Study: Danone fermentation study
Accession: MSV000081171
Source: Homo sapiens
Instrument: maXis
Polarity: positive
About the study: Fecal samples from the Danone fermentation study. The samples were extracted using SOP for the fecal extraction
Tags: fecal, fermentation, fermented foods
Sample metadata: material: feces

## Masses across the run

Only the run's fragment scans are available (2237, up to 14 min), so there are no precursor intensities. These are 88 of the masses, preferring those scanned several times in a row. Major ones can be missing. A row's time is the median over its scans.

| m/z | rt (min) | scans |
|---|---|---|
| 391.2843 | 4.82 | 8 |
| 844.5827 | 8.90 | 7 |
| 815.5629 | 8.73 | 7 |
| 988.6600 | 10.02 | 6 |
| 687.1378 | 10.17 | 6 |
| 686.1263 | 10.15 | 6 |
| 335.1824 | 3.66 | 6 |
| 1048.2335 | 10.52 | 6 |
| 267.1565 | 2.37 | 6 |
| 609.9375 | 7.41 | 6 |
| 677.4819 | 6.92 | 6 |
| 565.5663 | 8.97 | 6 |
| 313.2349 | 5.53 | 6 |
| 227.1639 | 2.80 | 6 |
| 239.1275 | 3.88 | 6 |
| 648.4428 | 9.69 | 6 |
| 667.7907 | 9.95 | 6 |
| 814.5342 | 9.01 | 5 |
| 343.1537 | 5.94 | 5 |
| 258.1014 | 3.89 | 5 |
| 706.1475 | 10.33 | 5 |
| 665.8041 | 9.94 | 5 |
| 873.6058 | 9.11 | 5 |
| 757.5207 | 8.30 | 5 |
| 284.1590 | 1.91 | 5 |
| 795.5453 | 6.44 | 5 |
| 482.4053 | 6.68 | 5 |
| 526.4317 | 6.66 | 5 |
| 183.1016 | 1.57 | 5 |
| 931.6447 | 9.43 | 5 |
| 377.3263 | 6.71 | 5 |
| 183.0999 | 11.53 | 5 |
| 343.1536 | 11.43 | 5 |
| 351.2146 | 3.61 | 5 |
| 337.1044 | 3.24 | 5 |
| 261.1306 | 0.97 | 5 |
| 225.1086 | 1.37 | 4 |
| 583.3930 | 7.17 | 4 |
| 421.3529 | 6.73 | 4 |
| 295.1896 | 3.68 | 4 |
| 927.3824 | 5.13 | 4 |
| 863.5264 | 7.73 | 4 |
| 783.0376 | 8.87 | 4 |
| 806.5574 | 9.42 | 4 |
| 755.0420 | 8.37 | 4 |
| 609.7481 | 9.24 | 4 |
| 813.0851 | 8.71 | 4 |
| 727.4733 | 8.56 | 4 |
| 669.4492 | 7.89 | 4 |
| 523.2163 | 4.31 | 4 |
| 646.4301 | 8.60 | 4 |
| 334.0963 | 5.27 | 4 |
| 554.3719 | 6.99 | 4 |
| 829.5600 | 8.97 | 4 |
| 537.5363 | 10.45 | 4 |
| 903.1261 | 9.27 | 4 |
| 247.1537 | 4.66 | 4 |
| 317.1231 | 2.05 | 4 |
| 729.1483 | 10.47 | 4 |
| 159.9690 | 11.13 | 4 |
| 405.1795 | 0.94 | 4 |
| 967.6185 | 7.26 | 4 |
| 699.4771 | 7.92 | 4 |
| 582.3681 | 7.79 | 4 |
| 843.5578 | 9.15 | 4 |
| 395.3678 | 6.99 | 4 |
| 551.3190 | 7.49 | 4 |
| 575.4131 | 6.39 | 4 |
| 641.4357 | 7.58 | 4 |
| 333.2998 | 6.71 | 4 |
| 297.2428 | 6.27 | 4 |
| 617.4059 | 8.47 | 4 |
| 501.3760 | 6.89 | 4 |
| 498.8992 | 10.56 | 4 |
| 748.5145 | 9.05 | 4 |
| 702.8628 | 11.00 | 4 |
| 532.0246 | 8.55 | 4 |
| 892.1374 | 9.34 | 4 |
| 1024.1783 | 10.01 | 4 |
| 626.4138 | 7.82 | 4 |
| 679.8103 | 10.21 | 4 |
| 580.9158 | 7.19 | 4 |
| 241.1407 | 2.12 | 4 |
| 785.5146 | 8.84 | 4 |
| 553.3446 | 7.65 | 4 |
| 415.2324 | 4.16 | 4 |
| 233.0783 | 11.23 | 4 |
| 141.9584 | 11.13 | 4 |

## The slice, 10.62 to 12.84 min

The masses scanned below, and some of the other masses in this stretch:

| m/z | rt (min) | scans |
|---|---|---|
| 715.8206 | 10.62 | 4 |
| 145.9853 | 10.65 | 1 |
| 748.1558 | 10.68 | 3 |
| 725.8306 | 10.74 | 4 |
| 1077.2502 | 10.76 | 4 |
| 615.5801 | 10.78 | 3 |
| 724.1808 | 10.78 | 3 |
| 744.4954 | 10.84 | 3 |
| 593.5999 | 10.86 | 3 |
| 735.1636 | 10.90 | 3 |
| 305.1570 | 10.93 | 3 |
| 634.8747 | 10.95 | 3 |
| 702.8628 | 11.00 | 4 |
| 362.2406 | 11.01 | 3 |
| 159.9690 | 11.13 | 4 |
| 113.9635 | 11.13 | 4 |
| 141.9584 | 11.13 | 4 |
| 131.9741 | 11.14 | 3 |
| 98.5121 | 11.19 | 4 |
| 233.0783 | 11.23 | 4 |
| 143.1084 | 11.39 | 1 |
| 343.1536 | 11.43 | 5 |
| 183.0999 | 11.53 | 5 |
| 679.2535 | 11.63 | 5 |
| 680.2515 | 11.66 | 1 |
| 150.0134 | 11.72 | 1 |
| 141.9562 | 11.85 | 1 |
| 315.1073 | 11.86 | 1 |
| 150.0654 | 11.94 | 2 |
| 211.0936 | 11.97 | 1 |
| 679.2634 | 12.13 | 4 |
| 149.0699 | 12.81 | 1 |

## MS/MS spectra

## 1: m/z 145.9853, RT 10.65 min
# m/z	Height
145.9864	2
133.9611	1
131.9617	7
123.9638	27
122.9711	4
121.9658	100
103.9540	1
Likely inorganic or metal-containing ion. (p = 0.80)

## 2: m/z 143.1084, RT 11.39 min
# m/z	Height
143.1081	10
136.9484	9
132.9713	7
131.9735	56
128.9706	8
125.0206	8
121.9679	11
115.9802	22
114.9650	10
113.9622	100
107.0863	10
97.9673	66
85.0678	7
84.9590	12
No annotation.

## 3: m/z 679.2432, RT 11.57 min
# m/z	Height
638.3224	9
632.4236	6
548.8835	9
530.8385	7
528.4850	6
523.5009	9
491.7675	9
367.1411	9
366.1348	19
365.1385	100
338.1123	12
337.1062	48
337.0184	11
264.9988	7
C35H35N8O5S+; most likely C35H34N8O5S as [M+H]+. No structure assigned. A better scan would help confirm this. (p = 0.75).
Structure candidates for C35H34N8O5S [M+H]+, most likely first: 21% [C-]#[N+]C(=Cc1cc2c(s1)-c1ccc(N(C)CCOC(=O)NCc3ccc(COc4nc(N)nc5nc[nH]c45)cc3)cc1C2(C)C)C(=O)OC | 12% COC(=O)C(C#N)=Cc1cc2c(s1)-c1ccc(N(C)CCOC(=O)NCc3ccc(COc4nc(N)nc5nc[nH]c45)cc3)cc1C2(C)C | 67% not listed

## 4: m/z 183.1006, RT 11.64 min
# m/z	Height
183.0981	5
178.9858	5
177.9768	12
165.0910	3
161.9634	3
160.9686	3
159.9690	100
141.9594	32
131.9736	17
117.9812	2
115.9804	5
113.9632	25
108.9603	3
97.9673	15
Likely inorganic or metal-containing ion. (p = 0.80)

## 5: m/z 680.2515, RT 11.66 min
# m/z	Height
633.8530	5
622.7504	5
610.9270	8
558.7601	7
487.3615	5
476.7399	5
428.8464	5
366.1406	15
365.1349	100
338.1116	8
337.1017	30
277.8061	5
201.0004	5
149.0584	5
Best ion formula, uncertain: C35H35N8O5S+. What was isolated is the M+1 isotope of that ion. (p = 0.59)

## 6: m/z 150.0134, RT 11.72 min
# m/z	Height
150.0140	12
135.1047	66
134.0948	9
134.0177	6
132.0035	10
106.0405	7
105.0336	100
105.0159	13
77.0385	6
Mass differences fit H2O to 132.0035. By mass alone: 77.0385 C6H5+.

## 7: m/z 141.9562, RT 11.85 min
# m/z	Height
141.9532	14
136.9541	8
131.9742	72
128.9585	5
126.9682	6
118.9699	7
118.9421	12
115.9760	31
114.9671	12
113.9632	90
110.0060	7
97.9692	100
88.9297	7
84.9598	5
Likely inorganic or metal-containing ion. (p = 0.80)

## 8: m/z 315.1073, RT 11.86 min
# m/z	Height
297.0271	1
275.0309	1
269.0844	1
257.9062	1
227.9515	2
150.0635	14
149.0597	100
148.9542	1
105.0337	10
Ranked ion formulas (unconfirmed): C15H15N4O4+, score 0.09.

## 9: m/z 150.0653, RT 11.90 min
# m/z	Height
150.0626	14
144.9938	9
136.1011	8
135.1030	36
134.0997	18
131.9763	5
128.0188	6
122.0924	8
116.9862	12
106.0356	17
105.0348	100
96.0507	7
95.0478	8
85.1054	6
Best ion formula, uncertain: C7H8N3O+. A better scan would help confirm this.

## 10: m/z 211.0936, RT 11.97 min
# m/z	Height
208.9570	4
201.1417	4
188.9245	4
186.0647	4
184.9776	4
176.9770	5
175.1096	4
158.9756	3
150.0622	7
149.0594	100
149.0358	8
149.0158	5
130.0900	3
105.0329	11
Best ion formula, uncertain: C9H16NaO4+. A better scan would help confirm this.

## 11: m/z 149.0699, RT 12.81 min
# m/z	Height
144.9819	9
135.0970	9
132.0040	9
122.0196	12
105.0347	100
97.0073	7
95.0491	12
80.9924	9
Best ion formula, uncertain: C8H9N2O+. A better scan would help confirm this.

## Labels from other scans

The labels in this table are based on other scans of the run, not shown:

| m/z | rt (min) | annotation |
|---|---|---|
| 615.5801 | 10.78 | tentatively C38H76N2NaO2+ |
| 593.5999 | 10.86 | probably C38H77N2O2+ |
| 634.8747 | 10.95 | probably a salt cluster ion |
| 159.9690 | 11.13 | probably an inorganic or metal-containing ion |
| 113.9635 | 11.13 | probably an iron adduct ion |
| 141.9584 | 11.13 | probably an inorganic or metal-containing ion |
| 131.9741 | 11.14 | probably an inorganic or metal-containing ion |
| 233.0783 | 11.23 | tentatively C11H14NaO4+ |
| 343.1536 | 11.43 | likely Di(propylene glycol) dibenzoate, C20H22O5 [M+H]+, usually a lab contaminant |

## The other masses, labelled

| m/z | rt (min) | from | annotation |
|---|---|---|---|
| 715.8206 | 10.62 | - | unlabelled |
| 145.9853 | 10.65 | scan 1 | probably an inorganic or metal-containing ion |
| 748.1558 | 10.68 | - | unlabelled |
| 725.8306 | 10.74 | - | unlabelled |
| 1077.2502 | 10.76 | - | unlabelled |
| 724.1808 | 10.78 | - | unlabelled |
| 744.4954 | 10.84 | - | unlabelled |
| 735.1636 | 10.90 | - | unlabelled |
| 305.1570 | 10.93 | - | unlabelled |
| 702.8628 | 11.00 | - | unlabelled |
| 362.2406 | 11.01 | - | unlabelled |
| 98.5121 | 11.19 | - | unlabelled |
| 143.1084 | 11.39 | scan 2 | unlabelled |
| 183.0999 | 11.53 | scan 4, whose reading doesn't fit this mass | unlabelled |
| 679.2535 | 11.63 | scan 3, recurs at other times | probably C35H34N8O5S [M+H]+ (perhaps background, or a peak's tail) |
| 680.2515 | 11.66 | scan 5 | perhaps an isotope peak of C35H35N8O5S+ |
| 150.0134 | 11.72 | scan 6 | unlabelled |
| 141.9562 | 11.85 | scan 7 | probably an inorganic or metal-containing ion |
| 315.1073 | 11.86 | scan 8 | unlabelled |
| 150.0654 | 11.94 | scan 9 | tentatively C7H8N3O+ |
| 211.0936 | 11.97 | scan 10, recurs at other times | tentatively C9H16NaO4+ (perhaps background, or a peak's tail) |
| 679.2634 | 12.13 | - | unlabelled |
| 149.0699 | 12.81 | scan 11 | tentatively C8H9N2O+ |